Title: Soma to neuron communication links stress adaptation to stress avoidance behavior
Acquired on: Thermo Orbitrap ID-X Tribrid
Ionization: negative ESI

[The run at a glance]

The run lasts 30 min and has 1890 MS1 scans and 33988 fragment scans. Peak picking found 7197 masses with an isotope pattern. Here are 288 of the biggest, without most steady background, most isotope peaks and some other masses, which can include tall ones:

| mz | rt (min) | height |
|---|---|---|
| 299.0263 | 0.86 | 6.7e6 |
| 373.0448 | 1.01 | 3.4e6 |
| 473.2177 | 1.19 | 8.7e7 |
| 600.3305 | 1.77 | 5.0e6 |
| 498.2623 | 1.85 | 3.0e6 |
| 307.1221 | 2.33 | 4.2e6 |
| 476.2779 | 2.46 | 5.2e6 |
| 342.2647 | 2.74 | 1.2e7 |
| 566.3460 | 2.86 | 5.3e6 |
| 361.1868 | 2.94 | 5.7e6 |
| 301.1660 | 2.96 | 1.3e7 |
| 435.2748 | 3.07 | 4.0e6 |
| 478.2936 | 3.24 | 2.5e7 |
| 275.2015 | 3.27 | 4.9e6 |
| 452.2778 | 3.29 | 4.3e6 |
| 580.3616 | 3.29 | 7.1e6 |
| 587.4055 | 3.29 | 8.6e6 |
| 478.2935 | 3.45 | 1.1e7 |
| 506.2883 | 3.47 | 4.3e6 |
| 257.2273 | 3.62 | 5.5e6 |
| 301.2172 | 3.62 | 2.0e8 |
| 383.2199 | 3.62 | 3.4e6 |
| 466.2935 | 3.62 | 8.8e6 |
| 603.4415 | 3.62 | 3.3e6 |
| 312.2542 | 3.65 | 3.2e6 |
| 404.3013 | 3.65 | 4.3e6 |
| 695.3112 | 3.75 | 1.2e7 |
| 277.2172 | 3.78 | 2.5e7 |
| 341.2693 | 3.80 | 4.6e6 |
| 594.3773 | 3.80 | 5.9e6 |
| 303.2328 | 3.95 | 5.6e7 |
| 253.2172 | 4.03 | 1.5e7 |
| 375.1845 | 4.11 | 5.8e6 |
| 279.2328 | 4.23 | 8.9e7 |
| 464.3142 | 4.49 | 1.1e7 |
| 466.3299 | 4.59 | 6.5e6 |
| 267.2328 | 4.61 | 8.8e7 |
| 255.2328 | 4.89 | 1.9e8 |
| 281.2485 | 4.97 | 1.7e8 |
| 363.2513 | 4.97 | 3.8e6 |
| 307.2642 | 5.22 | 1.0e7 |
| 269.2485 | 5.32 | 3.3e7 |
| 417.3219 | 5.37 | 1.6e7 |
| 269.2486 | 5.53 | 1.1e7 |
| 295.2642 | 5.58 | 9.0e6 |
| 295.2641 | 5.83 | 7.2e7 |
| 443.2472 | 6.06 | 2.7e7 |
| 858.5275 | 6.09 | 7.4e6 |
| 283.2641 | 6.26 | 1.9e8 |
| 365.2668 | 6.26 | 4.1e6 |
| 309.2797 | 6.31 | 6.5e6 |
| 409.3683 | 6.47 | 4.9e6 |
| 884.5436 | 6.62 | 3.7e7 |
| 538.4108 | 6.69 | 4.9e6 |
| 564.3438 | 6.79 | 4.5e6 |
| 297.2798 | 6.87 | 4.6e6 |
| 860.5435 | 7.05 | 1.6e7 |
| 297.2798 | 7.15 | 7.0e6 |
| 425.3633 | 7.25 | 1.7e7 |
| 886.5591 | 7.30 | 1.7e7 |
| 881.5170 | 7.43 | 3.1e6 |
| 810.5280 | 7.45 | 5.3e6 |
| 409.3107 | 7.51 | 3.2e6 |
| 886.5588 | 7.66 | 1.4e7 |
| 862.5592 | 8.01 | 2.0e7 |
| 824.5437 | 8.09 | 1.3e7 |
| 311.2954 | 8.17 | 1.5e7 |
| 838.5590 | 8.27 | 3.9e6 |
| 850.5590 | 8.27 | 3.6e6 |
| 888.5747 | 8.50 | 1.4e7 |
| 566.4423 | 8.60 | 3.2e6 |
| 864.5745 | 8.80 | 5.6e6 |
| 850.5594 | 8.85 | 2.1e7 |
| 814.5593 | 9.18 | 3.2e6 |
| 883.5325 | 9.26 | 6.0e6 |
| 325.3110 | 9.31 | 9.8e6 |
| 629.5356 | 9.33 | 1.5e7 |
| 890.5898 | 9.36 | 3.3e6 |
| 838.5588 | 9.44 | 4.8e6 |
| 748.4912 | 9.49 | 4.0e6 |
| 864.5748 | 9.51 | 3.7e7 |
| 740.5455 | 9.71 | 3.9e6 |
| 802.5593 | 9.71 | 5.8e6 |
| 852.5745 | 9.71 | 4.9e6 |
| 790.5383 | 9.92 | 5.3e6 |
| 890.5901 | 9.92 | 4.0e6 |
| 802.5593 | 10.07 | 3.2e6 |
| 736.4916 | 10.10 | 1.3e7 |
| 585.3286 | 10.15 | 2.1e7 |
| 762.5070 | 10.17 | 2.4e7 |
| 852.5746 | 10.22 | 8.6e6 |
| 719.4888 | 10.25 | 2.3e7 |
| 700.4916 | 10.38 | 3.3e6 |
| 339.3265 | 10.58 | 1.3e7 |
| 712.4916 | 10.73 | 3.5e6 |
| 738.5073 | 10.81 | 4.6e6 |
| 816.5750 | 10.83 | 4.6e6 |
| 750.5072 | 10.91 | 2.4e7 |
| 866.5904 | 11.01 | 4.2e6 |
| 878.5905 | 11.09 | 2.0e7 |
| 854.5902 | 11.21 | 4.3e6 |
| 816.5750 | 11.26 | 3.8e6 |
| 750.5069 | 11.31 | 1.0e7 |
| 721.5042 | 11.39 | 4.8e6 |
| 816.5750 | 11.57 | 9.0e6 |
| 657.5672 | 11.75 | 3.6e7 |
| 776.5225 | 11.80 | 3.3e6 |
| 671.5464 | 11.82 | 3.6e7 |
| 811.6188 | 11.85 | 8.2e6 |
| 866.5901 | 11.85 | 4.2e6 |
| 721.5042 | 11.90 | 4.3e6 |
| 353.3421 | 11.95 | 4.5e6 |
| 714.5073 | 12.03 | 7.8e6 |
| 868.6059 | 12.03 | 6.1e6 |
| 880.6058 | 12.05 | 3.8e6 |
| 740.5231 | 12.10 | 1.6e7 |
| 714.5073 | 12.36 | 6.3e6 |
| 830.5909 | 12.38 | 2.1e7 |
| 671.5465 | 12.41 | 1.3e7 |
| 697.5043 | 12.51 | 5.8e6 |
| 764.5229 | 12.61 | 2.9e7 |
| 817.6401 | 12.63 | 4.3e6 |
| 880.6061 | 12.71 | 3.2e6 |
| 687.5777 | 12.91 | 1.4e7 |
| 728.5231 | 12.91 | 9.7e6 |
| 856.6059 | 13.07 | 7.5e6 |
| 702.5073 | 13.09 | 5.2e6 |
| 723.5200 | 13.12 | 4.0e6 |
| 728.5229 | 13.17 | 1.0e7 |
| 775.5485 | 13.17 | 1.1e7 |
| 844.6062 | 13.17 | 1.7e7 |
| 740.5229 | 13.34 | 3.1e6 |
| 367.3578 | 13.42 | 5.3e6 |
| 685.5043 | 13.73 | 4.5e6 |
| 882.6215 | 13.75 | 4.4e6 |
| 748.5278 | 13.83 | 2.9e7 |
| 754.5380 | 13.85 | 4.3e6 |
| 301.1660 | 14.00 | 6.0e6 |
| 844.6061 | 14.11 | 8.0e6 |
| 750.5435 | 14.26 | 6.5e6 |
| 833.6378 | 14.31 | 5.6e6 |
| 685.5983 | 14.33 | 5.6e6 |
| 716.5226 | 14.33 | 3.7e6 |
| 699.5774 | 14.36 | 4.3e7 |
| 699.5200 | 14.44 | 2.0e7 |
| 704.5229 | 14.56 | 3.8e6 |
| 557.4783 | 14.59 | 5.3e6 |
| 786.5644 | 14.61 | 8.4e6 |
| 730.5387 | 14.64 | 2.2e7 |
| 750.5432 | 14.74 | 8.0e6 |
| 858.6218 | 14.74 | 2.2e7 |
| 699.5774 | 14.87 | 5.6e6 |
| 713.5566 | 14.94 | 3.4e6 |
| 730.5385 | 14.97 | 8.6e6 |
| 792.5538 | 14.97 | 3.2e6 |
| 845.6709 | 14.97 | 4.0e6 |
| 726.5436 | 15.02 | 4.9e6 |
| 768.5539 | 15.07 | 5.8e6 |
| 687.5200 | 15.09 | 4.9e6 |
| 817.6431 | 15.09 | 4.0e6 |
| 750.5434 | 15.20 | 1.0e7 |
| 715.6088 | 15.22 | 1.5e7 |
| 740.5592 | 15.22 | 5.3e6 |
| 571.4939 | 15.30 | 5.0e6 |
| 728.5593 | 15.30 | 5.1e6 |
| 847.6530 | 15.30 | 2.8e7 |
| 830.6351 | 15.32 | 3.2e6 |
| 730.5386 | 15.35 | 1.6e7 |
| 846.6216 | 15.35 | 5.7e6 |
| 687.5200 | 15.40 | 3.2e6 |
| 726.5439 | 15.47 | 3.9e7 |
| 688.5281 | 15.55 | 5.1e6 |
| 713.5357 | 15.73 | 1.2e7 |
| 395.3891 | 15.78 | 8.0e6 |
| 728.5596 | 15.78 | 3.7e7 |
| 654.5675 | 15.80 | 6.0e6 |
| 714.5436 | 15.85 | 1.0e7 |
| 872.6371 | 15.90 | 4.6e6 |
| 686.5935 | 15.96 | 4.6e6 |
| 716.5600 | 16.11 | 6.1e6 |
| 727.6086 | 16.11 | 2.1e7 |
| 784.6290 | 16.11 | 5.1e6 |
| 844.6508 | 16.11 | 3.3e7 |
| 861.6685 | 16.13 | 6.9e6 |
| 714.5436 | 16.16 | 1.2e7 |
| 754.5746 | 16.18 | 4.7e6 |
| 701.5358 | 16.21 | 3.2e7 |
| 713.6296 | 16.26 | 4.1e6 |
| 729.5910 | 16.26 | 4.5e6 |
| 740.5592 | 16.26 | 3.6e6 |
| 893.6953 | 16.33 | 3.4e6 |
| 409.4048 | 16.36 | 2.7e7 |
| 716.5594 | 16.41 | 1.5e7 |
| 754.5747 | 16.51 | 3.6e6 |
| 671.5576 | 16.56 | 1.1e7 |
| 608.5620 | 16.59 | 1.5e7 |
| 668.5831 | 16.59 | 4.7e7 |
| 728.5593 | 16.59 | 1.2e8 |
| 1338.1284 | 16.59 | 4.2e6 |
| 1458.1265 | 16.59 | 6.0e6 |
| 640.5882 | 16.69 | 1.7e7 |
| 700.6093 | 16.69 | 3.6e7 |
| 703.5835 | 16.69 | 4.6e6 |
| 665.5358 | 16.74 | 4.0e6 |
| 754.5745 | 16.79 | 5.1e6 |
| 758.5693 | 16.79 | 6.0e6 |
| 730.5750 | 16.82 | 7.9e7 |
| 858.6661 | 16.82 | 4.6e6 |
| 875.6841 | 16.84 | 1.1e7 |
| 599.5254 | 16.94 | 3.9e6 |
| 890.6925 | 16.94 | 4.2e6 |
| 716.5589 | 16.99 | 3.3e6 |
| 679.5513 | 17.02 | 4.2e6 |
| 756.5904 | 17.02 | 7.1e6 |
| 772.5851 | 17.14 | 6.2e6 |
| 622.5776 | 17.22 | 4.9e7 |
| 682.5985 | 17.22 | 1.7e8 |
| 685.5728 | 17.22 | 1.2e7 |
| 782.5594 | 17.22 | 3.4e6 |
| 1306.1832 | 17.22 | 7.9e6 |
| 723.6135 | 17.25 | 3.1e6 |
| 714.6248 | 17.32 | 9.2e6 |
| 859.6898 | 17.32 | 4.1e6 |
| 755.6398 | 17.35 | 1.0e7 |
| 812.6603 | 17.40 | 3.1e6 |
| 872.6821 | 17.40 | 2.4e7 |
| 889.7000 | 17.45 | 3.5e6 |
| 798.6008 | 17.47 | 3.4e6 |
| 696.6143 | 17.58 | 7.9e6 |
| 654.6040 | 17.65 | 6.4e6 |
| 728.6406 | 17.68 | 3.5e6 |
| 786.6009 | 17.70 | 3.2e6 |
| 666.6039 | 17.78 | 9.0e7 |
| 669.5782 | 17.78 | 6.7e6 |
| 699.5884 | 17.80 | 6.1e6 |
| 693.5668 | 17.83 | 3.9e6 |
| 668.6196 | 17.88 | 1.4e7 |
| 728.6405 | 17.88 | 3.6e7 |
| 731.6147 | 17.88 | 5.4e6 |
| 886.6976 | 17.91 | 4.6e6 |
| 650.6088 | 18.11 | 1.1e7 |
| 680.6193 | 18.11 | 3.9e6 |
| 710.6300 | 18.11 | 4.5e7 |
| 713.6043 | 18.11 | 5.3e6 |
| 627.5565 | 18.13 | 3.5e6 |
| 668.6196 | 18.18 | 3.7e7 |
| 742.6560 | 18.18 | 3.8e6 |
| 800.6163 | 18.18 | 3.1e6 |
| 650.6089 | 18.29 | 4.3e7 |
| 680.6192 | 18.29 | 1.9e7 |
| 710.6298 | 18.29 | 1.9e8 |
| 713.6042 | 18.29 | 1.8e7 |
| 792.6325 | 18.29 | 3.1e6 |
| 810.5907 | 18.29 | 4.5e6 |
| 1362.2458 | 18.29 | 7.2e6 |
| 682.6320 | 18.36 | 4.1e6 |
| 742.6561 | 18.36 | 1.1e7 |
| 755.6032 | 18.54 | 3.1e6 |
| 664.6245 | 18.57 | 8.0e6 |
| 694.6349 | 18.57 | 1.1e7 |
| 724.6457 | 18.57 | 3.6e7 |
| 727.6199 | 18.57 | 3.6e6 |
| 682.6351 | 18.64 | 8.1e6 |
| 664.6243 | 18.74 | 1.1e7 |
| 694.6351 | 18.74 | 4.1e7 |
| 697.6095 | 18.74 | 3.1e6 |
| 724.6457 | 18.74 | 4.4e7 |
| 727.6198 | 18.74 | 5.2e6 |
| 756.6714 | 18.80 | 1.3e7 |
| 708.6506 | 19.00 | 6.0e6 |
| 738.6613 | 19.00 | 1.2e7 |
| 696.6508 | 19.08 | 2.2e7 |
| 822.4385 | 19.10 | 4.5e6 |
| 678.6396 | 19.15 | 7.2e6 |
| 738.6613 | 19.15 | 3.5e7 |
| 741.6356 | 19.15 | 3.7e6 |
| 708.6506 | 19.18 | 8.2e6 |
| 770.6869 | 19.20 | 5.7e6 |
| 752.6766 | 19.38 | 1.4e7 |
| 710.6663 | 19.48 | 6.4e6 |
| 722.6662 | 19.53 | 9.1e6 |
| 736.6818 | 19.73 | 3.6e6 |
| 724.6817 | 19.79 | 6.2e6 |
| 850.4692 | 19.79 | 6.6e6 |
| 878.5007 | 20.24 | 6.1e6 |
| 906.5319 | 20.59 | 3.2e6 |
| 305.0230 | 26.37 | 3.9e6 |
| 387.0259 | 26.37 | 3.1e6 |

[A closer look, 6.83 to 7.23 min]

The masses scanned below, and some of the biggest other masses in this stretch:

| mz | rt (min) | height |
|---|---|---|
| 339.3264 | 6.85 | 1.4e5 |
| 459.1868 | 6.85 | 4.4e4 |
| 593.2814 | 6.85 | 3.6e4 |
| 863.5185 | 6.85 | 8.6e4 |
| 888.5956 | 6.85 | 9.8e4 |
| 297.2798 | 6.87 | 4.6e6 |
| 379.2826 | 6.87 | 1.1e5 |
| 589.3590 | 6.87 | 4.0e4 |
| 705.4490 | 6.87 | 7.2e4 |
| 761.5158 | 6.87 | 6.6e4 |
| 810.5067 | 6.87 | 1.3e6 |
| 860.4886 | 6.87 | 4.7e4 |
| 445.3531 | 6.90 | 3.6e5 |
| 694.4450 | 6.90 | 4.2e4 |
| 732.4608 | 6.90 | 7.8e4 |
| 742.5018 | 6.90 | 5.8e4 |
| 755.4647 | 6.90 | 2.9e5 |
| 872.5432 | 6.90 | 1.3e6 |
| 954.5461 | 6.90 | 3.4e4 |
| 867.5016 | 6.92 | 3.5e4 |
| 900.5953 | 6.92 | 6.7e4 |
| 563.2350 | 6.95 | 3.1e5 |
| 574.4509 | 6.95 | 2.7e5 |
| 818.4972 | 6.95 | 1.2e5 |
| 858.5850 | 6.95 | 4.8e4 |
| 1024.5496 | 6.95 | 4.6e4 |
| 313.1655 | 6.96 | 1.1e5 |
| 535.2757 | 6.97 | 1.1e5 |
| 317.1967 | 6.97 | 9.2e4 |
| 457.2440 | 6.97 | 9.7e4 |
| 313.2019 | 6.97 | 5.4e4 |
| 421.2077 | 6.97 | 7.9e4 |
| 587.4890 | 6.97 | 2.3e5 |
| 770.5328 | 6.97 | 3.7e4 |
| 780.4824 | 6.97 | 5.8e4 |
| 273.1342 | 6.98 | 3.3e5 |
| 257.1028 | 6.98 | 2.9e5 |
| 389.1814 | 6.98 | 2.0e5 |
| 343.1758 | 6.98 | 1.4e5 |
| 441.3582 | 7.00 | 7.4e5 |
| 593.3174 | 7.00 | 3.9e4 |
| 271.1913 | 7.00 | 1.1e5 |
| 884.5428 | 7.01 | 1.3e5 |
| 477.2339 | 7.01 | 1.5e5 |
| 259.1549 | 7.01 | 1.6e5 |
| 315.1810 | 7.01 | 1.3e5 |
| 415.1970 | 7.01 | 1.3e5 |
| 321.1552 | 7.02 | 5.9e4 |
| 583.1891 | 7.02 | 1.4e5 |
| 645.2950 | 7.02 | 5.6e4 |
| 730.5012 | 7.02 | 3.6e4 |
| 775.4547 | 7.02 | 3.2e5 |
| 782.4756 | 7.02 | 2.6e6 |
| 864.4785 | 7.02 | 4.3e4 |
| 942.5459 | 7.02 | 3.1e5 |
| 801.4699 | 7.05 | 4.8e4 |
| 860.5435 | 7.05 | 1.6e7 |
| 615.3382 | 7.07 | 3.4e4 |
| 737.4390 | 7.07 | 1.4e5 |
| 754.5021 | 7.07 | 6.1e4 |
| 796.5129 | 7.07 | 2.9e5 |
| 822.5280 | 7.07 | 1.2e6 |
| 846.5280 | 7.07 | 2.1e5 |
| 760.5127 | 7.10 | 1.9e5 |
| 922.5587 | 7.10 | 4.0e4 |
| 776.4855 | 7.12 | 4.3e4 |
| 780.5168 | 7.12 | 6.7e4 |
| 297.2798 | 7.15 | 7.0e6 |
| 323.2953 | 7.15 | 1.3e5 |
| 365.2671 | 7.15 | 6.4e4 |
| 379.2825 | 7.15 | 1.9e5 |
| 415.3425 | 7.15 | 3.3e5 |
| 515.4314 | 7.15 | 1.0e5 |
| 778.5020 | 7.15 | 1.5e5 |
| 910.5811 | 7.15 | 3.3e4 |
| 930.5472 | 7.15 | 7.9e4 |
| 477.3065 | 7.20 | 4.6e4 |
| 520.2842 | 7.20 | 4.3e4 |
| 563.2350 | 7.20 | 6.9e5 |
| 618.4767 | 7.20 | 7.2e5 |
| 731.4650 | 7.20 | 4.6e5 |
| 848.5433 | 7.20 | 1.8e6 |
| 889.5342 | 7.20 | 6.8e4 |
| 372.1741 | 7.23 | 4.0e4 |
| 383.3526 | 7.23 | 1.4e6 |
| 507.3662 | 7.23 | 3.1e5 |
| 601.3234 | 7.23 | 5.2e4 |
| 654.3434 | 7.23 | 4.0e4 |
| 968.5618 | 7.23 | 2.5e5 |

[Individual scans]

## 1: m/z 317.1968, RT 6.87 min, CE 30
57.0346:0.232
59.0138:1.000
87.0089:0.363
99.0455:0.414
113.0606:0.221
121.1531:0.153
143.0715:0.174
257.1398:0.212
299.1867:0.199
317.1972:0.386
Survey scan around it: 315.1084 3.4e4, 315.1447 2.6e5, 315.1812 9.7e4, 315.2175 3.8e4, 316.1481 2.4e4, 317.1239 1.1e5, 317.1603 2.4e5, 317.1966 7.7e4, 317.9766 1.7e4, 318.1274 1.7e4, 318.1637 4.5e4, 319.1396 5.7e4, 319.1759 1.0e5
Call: The ion is C16H29O6-.
Annotated peaks:
  57.0346 = C3H5O-
  59.0138 = C2H3O2-
  87.0089 = C3H3O3-
  99.0455 = C5H7O2-
  113.0606 = C6H9O2-
  143.0715 = C7H11O3- (C9H18O3 lost)
  257.1398 = C13H21O5- (C3H8O lost)
  299.1867 = C16H27O5- (H2O lost)
  317.1972 = C16H29O6- precursor

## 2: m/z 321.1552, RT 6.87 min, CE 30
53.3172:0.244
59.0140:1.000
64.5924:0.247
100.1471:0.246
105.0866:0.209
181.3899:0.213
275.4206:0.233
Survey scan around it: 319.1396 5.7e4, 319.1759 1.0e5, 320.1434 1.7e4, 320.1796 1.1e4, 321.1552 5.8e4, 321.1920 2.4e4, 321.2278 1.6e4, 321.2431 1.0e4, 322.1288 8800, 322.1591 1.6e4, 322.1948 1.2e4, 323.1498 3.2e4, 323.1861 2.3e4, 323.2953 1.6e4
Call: The ion is C14H25O8-. This scan alone may not settle the call. Much of the strong signal is not assigned to this ion.

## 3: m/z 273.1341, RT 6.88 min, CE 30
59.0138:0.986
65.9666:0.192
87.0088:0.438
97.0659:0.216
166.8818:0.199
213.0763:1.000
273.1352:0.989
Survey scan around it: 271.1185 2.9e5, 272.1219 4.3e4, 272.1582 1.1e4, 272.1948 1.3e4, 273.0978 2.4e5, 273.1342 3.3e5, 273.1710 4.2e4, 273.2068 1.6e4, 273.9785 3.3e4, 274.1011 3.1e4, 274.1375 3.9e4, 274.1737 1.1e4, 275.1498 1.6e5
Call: The ion is C13H21O6-.
Annotated peaks:
  59.0138 = C2H3O2-
  87.0088 = C3H3O3- (C10H18O3 lost)
  97.0659 = C6H9O- (C7H12O5 lost)
  213.0763 = C10H13O5- (C3H8O lost)
  273.1352 = C13H21O6- precursor

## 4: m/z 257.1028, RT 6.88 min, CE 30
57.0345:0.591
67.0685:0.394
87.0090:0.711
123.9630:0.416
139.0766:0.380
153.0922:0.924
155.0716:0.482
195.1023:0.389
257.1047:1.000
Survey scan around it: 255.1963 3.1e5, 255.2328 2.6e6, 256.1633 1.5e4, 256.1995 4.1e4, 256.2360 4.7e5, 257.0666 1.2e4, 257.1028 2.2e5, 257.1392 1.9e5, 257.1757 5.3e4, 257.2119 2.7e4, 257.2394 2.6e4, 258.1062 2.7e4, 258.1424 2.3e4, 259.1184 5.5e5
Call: The ion is C12H17O6-.
Annotated peaks:
  57.0345 = C3H5O-
  87.0090 = C3H3O3- (C9H14O3 lost)
  139.0766 = C8H11O2- (C4H6O4 lost)
  153.0922 = C9H13O2- (C3H4O4 lost)
  155.0716 = C8H11O3- (C4H6O3 lost)
  195.1023 = C11H15O3- (CH2O3 lost)
  257.1047 = C12H17O6- precursor

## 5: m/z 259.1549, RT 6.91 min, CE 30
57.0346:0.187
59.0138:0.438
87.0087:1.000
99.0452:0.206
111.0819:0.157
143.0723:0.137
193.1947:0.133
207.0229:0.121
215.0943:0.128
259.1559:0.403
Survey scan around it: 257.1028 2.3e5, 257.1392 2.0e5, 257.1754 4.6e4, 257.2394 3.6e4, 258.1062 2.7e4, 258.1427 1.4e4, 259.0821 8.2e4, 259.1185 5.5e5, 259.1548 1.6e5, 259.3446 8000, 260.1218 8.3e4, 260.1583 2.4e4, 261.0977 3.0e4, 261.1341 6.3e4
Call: The ion is C13H23O5-.
Annotated peaks:
  57.0346 = C3H5O-
  59.0138 = C2H3O2-
  87.0087 = C3H3O3- (C10H20O2 lost)
  99.0452 = C5H7O2- (C8H16O3 lost)
  111.0819 = C7H11O- (C6H12O4 lost)
  143.0723 = C7H11O3- (C6H12O2 lost)
  259.1559 = C13H23O5- precursor

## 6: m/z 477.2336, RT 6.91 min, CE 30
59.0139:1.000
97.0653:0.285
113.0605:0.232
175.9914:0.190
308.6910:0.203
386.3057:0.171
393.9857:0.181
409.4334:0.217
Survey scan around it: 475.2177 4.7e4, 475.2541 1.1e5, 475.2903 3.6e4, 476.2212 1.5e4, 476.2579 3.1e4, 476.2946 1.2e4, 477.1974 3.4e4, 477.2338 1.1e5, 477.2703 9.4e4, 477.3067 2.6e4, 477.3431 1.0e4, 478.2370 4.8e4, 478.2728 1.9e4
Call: The ion is C22H37O11-. This scan alone may not settle the call. The spectrum may be mixed.
Annotated peaks:
  59.0139 = C2H3O2-
  97.0653 = C6H9O-
  113.0605 = C6H9O2-

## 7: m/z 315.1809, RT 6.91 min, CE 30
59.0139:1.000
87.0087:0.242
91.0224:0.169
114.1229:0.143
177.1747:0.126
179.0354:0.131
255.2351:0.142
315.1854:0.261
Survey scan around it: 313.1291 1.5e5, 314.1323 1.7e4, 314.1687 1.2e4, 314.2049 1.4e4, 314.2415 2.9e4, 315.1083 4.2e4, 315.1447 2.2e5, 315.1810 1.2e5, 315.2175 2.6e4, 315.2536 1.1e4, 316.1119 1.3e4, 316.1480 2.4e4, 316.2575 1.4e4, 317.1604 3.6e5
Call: The ion is C16H27O6-. This scan alone may not settle the call. The spectrum may be mixed.
Annotated peaks:
  59.0139 = C2H3O2-
  87.0087 = C3H3O3-

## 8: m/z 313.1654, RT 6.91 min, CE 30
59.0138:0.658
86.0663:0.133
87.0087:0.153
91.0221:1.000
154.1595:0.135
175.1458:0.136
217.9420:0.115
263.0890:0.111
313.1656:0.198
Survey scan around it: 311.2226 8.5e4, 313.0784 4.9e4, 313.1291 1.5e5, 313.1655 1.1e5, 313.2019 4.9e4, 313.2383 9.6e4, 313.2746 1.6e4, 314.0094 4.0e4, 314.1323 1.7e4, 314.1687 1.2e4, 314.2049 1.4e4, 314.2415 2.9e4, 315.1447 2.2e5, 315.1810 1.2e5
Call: Best ion formula, uncertain: C16H25O6-. This scan alone may not settle the call. Much of the strong signal is not assigned to this ion. The spectrum may be mixed.

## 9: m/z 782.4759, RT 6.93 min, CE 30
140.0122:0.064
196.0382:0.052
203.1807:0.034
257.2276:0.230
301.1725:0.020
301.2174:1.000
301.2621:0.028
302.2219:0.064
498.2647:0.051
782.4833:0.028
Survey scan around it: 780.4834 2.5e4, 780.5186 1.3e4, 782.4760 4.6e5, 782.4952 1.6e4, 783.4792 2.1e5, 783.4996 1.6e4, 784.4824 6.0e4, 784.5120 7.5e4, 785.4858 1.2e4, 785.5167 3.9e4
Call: Level 3: PE 20:5_20:5 | C45H70NO8P | [M-H]-.
Annotated peaks:
  140.0122 = C2H7NO4P-
  196.0382 = C5H11NO5P-
  257.2276 = C19H29-
  301.2174 = C20H29O2-
  782.4833 = C45H69NO8P- precursor

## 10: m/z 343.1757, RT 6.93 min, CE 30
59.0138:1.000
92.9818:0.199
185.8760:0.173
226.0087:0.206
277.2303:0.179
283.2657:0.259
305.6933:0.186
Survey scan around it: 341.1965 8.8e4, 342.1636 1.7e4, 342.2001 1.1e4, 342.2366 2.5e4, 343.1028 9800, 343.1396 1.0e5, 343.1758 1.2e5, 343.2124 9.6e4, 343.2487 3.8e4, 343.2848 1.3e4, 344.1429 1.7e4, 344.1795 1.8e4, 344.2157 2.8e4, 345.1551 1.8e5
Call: Best ion formula, uncertain: C17H27O7-. The spectrum may be mixed.

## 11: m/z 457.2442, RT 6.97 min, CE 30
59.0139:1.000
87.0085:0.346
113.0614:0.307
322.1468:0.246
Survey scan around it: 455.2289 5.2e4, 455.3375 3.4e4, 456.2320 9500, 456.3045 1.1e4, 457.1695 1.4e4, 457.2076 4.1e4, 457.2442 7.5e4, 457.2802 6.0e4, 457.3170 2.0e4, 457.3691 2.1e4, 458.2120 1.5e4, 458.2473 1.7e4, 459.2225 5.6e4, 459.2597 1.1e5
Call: Best ion formula, uncertain: C23H37O9-. The spectrum may be mixed.
Annotated peaks:
  59.0139 = C2H3O2-
  87.0085 = C3H3O3-
  113.0614 = C6H9O2-

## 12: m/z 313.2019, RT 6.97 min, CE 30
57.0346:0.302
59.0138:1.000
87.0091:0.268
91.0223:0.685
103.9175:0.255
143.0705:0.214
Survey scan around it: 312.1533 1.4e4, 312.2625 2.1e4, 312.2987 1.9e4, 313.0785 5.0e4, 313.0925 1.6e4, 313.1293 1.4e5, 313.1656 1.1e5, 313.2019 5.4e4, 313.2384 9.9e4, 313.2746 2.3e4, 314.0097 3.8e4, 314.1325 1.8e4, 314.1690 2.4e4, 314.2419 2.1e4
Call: Best ion formula, uncertain: C17H29O5-. The spectrum may be mixed.
Annotated peaks:
  57.0346 = C3H5O-
  59.0138 = C2H3O2-
  87.0091 = C3H3O3-
  143.0705 = C7H11O3- (C10H18O2 lost)

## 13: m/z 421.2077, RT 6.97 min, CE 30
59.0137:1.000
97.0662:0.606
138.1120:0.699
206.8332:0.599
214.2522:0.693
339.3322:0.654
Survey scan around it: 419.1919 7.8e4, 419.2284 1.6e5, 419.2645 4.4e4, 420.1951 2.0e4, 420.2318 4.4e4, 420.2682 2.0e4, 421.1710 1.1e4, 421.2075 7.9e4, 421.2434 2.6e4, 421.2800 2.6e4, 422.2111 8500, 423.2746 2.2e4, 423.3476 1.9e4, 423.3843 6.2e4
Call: Best ion formula, uncertain: C19H33O10-. This scan alone may not settle the call. Much of the strong signal is not assigned to this ion.

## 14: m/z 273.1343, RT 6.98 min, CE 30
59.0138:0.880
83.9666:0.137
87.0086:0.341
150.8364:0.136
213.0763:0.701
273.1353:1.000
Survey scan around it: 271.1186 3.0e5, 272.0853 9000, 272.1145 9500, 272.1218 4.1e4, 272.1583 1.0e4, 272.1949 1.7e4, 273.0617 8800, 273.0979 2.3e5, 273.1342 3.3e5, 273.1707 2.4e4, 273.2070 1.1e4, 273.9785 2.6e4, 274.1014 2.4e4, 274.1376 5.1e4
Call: Best ion formula, uncertain: C13H21O6-.
Annotated peaks:
  59.0138 = C2H3O2-
  87.0086 = C3H3O3- (C10H18O3 lost)
  213.0763 = C10H13O5- (C3H8O lost)
  273.1353 = C13H21O6- precursor

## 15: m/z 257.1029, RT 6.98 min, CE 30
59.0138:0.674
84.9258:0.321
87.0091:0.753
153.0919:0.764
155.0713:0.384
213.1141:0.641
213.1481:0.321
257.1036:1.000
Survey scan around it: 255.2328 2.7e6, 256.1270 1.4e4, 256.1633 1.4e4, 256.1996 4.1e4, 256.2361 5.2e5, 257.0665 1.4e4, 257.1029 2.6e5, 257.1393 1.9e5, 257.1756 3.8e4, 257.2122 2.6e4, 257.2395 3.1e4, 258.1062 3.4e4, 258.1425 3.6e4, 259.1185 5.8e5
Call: The ion is C12H17O6-.
Annotated peaks:
  59.0138 = C2H3O2- (C10H14O4 lost)
  87.0091 = C3H3O3- (C9H14O3 lost)
  153.0919 = C9H13O2- (C3H4O4 lost)
  155.0713 = C8H11O3- (C4H6O3 lost)
  213.1141 = C11H17O4- (CO2 lost)
  257.1036 = C12H17O6- precursor

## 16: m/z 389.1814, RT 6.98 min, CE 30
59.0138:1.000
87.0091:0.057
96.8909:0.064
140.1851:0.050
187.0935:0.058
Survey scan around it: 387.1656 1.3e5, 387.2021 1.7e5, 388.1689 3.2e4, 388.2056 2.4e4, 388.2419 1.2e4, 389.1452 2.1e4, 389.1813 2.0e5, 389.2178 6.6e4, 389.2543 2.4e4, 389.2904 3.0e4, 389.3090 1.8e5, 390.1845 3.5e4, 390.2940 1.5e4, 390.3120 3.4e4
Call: The ion is C18H29O9-.
Annotated peaks:
  59.0138 = C2H3O2-
  87.0091 = C3H3O3-

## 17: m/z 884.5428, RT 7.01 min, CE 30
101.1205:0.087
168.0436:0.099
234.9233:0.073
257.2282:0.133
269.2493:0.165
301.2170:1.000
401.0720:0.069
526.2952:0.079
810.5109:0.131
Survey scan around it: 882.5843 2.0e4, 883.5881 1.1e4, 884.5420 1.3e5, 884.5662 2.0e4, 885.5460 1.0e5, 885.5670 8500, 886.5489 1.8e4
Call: phosphatidylcholine; PC 20:5_20:5; C48H76NO8P; [M+CH3COO]-.
Annotated peaks:
  168.0436 = C4H11NO4P-
  257.2282 = C19H29-
  269.2493 = C17H33O2-
  301.2170 = C20H29O2-
  526.2952 = C27H45NO7P-

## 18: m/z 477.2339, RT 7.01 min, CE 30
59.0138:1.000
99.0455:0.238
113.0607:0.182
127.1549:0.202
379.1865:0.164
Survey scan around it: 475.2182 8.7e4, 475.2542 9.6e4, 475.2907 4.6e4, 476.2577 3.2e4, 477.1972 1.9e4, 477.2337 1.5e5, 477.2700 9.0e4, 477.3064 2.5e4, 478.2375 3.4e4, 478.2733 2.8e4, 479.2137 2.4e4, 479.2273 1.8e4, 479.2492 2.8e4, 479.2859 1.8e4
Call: The ion is C22H37O11-. This scan alone may not settle the call.
Annotated peaks:
  59.0138 = C2H3O2-
  99.0455 = C5H7O2-
  113.0607 = C6H9O2-

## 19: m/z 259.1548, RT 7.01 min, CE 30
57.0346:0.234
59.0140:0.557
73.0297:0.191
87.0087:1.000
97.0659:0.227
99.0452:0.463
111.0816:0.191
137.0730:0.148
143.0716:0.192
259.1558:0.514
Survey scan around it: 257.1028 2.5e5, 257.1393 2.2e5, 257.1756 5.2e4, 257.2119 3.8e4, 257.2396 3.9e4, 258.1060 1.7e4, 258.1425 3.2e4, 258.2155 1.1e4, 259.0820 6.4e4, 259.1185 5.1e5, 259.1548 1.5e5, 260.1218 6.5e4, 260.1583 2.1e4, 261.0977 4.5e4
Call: The ion is C13H23O5-.
Annotated peaks:
  57.0346 = C3H5O-
  59.0140 = C2H3O2-
  73.0297 = C3H5O2- (C10H18O3 lost)
  87.0087 = C3H3O3- (C10H20O2 lost)
  97.0659 = C6H9O- (C7H14O4 lost)
  99.0452 = C5H7O2- (C8H16O3 lost)
  111.0816 = C7H11O- (C6H12O4 lost)
  143.0716 = C7H11O3- (C6H12O2 lost)
  259.1558 = C13H23O5- precursor

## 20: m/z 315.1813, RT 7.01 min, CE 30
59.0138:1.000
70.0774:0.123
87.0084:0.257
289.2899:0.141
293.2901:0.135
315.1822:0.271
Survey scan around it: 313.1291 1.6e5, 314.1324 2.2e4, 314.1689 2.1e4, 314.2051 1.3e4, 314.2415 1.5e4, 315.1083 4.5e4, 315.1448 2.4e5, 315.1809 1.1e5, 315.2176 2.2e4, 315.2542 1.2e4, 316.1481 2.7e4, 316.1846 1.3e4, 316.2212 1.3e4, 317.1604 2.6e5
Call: Best ion formula, uncertain: C16H27O6-. The spectrum may be mixed.
Annotated peaks:
  59.0138 = C2H3O2-
  87.0084 = C3H3O3-
  315.1822 = C16H27O6- precursor

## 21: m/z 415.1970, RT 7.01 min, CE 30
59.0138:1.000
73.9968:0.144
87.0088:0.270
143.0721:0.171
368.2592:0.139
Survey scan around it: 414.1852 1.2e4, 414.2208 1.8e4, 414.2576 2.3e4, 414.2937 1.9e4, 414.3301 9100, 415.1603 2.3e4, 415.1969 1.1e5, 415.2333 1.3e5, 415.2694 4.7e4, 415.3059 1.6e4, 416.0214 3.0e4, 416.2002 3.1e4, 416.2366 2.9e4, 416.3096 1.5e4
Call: Best ion formula, uncertain: C20H31O9-. The spectrum may be mixed.
Annotated peaks:
  59.0138 = C2H3O2-
  87.0088 = C3H3O3-
  143.0721 = C7H11O3-

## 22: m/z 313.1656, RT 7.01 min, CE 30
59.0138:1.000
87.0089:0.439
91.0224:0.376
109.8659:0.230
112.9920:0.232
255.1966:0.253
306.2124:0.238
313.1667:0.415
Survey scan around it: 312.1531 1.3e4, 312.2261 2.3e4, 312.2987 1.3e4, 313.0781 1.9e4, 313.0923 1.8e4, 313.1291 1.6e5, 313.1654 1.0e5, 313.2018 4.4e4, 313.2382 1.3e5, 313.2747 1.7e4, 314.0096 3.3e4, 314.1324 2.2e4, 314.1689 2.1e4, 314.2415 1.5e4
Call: Best ion formula, uncertain: C16H25O6-. This scan alone may not settle the call. The spectrum may be mixed.
Annotated peaks:
  59.0138 = C2H3O2-
  87.0089 = C3H3O3-
  313.1667 = C16H25O6- precursor

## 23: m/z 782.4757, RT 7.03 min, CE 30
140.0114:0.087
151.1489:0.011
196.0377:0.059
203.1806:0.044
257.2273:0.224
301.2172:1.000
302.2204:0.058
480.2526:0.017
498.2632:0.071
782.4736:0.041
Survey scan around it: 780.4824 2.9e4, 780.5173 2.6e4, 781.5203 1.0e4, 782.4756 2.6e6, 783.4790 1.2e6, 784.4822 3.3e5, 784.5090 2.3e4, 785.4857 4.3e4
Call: Lipid: PE 20:5_20:5 (C45H70NO8P, [M-H]-).
Annotated peaks:
  140.0114 = C2H7NO4P-
  196.0377 = C5H11NO5P-
  203.1806 = C15H23-
  257.2273 = C19H29-
  301.2172 = C20H29O2-
  498.2632 = C25H41NO7P-
  782.4736 = C45H69NO8P- precursor

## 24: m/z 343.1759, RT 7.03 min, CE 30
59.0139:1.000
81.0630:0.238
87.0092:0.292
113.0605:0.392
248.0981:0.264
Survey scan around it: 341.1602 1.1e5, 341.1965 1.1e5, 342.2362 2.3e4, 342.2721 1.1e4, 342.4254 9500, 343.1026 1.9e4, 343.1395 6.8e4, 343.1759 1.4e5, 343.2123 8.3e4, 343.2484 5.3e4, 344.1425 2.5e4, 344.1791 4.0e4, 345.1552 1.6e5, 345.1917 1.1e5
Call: The ion is C17H27O7-.
Annotated peaks:
  59.0139 = C2H3O2-
  87.0092 = C3H3O3-
  113.0605 = C6H9O2-

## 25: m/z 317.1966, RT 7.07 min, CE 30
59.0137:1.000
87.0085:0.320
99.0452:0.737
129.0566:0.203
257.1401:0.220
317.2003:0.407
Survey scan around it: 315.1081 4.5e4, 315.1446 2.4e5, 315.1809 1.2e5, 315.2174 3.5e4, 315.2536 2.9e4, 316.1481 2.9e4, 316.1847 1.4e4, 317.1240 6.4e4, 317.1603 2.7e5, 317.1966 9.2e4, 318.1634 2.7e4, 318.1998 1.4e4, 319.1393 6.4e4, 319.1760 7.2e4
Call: The ion is C16H29O6-.
Annotated peaks:
  59.0137 = C2H3O2-
  87.0085 = C3H3O3-
  99.0452 = C5H7O2-
  129.0566 = C6H9O3- (C10H20O3 lost)
  257.1401 = C13H21O5- (C3H8O lost)
  317.2003 = C16H29O6- precursor

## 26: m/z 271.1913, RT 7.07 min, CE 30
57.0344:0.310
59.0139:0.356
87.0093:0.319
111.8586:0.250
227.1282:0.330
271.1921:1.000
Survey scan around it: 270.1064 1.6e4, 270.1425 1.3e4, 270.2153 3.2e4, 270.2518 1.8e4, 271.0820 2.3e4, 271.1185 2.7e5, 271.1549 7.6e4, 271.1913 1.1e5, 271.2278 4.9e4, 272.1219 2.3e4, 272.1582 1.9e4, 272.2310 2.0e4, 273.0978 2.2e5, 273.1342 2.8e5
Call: The ion is C15H27O4-.
Annotated peaks:
  57.0344 = C3H5O-
  59.0139 = C2H3O2-
  87.0093 = C3H3O3- (C12H24O lost)
  227.1282 = C12H19O4- (C3H8 lost)
  271.1921 = C15H27O4- precursor

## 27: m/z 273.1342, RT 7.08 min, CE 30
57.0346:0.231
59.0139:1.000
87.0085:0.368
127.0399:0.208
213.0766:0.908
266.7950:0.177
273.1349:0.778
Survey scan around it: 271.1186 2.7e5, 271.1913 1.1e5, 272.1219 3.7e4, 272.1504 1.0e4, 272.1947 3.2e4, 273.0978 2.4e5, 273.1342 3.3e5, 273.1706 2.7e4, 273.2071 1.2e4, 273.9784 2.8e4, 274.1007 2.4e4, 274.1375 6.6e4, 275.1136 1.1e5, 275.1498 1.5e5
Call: The ion is C13H21O6-.
Annotated peaks:
  57.0346 = C3H5O-
  59.0139 = C2H3O2-
  87.0085 = C3H3O3- (C10H18O3 lost)
  127.0399 = C6H7O3- (C7H14O3 lost)
  213.0766 = C10H13O5- (C3H8O lost)
  273.1349 = C13H21O6- precursor

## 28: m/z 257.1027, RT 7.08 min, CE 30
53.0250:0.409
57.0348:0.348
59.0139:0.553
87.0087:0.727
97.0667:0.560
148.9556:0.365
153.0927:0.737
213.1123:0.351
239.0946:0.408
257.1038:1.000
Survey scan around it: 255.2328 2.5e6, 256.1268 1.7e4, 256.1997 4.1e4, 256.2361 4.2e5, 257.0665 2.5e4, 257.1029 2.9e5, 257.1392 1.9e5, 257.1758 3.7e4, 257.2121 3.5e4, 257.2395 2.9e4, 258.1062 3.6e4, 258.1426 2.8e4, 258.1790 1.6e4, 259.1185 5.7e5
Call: The ion is C12H17O6-.
Annotated peaks:
  57.0348 = C3H5O-
  59.0139 = C2H3O2- (C10H14O4 lost)
  87.0087 = C3H3O3- (C9H14O3 lost)
  97.0667 = C6H9O- (C6H8O5 lost)
  153.0927 = C9H13O2- (C3H4O4 lost)
  213.1123 = C11H17O4- (CO2 lost)
  257.1038 = C12H17O6- precursor

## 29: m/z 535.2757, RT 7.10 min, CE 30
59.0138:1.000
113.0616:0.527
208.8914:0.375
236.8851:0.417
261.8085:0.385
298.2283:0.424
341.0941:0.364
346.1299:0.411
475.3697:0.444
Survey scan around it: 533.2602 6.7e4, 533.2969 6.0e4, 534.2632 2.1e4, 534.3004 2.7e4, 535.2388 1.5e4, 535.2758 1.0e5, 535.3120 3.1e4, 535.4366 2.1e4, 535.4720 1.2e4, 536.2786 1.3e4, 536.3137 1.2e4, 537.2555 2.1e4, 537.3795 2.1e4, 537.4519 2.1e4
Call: Best ion formula, uncertain: C25H43O12-. Another ion of the same compound would help confirm this. Much of the strong signal is not assigned to this ion.

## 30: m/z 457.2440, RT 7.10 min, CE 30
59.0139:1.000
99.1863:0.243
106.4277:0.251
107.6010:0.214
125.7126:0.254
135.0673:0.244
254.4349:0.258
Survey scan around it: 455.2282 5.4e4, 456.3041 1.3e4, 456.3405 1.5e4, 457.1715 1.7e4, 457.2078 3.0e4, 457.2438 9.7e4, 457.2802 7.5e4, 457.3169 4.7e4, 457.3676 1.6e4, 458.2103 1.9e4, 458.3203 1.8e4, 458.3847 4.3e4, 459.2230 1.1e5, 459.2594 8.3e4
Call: Best ion formula, uncertain: C23H37O9-. This scan alone may not settle the call. The spectrum may be mixed.

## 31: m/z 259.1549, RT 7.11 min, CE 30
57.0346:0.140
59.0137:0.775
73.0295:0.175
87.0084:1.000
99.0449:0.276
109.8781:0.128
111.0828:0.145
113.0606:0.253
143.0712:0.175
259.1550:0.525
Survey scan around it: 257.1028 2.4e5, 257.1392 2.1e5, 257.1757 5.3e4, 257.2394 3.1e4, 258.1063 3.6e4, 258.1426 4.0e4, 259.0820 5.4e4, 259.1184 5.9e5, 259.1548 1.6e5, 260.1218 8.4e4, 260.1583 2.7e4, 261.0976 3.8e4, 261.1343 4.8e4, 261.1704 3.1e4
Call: The ion is C13H23O5-.
Annotated peaks:
  57.0346 = C3H5O-
  59.0137 = C2H3O2-
  73.0295 = C3H5O2- (C10H18O3 lost)
  87.0084 = C3H3O3- (C10H20O2 lost)
  99.0449 = C5H7O2- (C8H16O3 lost)
  113.0606 = C6H9O2- (C7H14O3 lost)
  143.0712 = C7H11O3- (C6H12O2 lost)
  259.1550 = C13H23O5- precursor

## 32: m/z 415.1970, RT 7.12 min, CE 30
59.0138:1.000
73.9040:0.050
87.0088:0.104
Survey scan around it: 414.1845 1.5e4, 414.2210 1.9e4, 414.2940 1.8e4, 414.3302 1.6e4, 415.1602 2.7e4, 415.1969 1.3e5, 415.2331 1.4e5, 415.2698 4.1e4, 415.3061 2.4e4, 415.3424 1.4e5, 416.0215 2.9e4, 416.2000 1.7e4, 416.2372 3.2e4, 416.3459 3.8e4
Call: The ion is C20H31O9-.
Annotated peaks:
  59.0138 = C2H3O2-
  87.0088 = C3H3O3-

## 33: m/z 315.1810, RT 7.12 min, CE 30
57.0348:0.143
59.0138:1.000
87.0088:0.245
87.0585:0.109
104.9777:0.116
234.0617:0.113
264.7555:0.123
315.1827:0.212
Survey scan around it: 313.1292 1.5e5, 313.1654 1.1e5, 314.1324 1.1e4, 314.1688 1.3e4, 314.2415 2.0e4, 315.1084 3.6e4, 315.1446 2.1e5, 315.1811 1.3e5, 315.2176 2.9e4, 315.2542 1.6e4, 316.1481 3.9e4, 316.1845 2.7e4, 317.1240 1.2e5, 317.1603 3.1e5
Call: The ion is C16H27O6-.
Annotated peaks:
  57.0348 = C3H5O-
  59.0138 = C2H3O2-
  87.0088 = C3H3O3-
  315.1827 = C16H27O6- precursor

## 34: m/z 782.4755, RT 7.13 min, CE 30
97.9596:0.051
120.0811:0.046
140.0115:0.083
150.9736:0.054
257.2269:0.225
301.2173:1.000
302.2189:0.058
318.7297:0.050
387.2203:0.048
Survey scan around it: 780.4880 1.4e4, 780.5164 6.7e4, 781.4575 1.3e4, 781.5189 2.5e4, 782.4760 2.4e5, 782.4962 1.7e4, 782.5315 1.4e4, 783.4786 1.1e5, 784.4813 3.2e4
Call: Fragments are those of a phosphatidylethanolamine. Mass fits PE 20:5_20:5, C45H70NO8P, as [M-H]-.
Annotated peaks:
  120.0811 = C8H10N-
  140.0115 = C2H7NO4P-
  257.2269 = C19H29-
  301.2173 = C20H29O2-

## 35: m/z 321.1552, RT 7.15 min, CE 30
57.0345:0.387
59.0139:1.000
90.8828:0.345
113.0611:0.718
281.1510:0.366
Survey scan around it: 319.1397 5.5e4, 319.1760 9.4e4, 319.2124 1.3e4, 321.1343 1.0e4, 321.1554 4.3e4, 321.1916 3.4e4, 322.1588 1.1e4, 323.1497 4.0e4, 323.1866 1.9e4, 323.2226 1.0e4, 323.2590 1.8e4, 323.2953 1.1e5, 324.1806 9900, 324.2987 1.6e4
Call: Best ion formula, uncertain: C14H25O8-. The spectrum may be mixed.
Annotated peaks:
  57.0345 = C3H5O-
  59.0139 = C2H3O2-
  113.0611 = C6H9O2-

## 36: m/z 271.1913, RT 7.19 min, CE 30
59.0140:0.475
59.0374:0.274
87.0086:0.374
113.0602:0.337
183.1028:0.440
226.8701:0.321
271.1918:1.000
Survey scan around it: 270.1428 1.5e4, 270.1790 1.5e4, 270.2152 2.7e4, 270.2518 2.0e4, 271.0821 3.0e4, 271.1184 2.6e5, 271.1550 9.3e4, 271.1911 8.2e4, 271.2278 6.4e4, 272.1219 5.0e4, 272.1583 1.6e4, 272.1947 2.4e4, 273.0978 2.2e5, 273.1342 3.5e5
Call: The ion is C15H27O4-.
Annotated peaks:
  59.0140 = C2H3O2-
  87.0086 = C3H3O3- (C12H24O lost)
  113.0602 = C6H9O2- (C9H18O2 lost)
  183.1028 = C10H15O3- (C5H12O lost)
  271.1918 = C15H27O4- precursor

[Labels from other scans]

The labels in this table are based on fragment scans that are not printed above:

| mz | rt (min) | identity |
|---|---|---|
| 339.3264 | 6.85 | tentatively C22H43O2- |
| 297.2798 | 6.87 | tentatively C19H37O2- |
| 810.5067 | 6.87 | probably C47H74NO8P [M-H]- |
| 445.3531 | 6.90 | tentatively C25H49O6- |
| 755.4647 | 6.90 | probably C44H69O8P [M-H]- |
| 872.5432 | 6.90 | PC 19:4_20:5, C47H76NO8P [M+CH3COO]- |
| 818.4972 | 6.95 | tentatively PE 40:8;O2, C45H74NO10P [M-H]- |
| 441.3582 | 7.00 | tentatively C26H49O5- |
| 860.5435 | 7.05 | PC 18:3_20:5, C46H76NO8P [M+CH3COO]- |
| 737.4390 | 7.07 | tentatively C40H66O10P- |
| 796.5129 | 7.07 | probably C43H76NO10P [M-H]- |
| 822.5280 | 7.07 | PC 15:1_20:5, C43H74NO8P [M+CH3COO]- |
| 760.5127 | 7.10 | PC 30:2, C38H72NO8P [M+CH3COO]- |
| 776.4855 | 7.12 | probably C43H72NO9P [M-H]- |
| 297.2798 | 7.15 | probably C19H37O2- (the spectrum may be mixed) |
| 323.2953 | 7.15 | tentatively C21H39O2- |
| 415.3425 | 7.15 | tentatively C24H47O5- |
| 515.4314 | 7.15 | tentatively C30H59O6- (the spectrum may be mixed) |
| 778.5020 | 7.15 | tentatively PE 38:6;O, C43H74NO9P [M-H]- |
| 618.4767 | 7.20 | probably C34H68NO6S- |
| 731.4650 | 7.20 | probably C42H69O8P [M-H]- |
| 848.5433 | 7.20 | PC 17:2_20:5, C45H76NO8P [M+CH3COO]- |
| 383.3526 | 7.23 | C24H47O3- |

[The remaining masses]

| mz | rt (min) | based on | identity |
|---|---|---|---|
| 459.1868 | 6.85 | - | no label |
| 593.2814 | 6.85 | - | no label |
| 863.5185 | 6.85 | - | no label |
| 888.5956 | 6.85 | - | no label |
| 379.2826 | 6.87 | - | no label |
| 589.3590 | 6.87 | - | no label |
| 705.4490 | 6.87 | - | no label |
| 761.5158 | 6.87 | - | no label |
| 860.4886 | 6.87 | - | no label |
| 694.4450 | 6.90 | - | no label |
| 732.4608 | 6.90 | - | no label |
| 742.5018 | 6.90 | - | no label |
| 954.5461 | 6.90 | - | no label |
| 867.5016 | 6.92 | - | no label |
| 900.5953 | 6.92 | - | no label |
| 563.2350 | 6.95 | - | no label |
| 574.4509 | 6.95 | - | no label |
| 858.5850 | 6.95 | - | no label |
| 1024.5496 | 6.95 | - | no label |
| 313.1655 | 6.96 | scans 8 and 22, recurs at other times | tentatively C16H25O6- (the spectrum may be mixed) (perhaps background, or a peak's tail) |
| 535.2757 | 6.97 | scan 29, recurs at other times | tentatively C25H43O12- (the spectrum may be mixed) (perhaps background, or a peak's tail) |
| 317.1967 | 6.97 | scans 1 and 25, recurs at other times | C16H29O6- (perhaps background, or a peak's tail) |
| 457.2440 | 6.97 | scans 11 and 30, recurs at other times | tentatively C23H37O9- (the spectrum may be mixed) (perhaps background, or a peak's tail) |
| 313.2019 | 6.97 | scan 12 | tentatively C17H29O5- (the spectrum may be mixed) |
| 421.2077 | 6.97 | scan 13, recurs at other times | tentatively C19H33O10- (the spectrum may be mixed) (perhaps background, or a peak's tail) |
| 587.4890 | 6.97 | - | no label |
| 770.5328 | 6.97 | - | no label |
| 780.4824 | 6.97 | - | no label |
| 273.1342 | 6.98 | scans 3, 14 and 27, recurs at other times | C13H21O6- (perhaps background, or a peak's tail) |
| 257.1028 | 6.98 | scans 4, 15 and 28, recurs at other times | C12H17O6- (perhaps background, or a peak's tail) |
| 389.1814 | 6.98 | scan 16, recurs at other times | C18H29O9- (perhaps background, or a peak's tail) |
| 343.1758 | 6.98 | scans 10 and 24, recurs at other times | tentatively C17H27O7- (the spectrum may be mixed) (perhaps background, or a peak's tail) |
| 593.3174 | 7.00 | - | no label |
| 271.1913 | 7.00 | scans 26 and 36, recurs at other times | C15H27O4- (perhaps background, or a peak's tail) |
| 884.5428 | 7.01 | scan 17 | PC 20:5_20:5, C48H76NO8P [M+CH3COO]- |
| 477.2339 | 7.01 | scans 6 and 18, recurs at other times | probably C22H37O11- (the spectrum may be mixed) (perhaps background, or a peak's tail) |
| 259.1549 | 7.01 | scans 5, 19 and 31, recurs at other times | C13H23O5- (perhaps background, or a peak's tail) |
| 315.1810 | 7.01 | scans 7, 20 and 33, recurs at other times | probably C16H27O6- (the spectrum may be mixed) (perhaps background, or a peak's tail) |
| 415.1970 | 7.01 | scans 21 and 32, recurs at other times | tentatively C20H31O9- (the spectrum may be mixed) (perhaps background, or a peak's tail) |
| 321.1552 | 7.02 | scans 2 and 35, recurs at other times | probably C14H25O8- (the spectrum may be mixed) (perhaps background, or a peak's tail) |
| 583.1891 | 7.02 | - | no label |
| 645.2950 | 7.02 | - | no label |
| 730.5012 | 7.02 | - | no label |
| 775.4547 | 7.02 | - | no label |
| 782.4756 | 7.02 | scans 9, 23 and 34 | PE 20:5_20:5, C45H70NO8P [M-H]- |
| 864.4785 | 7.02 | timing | probably [M-H+CH3COONa]- of the molecule that gives 782.4756 (PE 20:5_20:5) |
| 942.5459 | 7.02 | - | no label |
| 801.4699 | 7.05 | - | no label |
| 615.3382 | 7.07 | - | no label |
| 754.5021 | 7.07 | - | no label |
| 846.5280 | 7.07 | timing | probably [M+HCOO]- of the molecule that gives 860.5435 (PC 18:3_20:5) |
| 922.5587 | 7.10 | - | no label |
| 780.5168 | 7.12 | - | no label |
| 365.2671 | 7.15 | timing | probably [M-H+HCOONa]- of the molecule that gives 297.2798 (C19H38O2) |
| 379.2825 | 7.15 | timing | probably [M-H+CH3COONa]- of the molecule that gives 297.2798 (C19H38O2) |
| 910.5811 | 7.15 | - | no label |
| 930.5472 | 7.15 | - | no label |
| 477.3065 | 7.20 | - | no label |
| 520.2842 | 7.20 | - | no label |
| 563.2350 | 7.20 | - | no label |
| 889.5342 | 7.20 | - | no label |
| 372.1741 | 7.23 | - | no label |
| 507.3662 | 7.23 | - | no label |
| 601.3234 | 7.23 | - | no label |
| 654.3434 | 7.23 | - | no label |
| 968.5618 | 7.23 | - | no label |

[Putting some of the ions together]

- At 7.02 min, 2 masses probably come from one molecule, PE 20:5_20:5 (C45H70NO8P): 782.4756 [M-H]- and 864.4785 [M-H+CH3COONa]-.
- At 7.05 min, 2 masses probably come from one molecule, PC 18:3_20:5 (C46H76NO8P): 860.5435 [M+CH3COO]- and 846.5280 [M+HCOO]-.
- At 7.15 min, 3 masses probably come from one molecule, C19H38O2: 297.2798 [M-H]-, 365.2671 [M-H+HCOONa]- and 379.2825 [M-H+CH3COONa]-.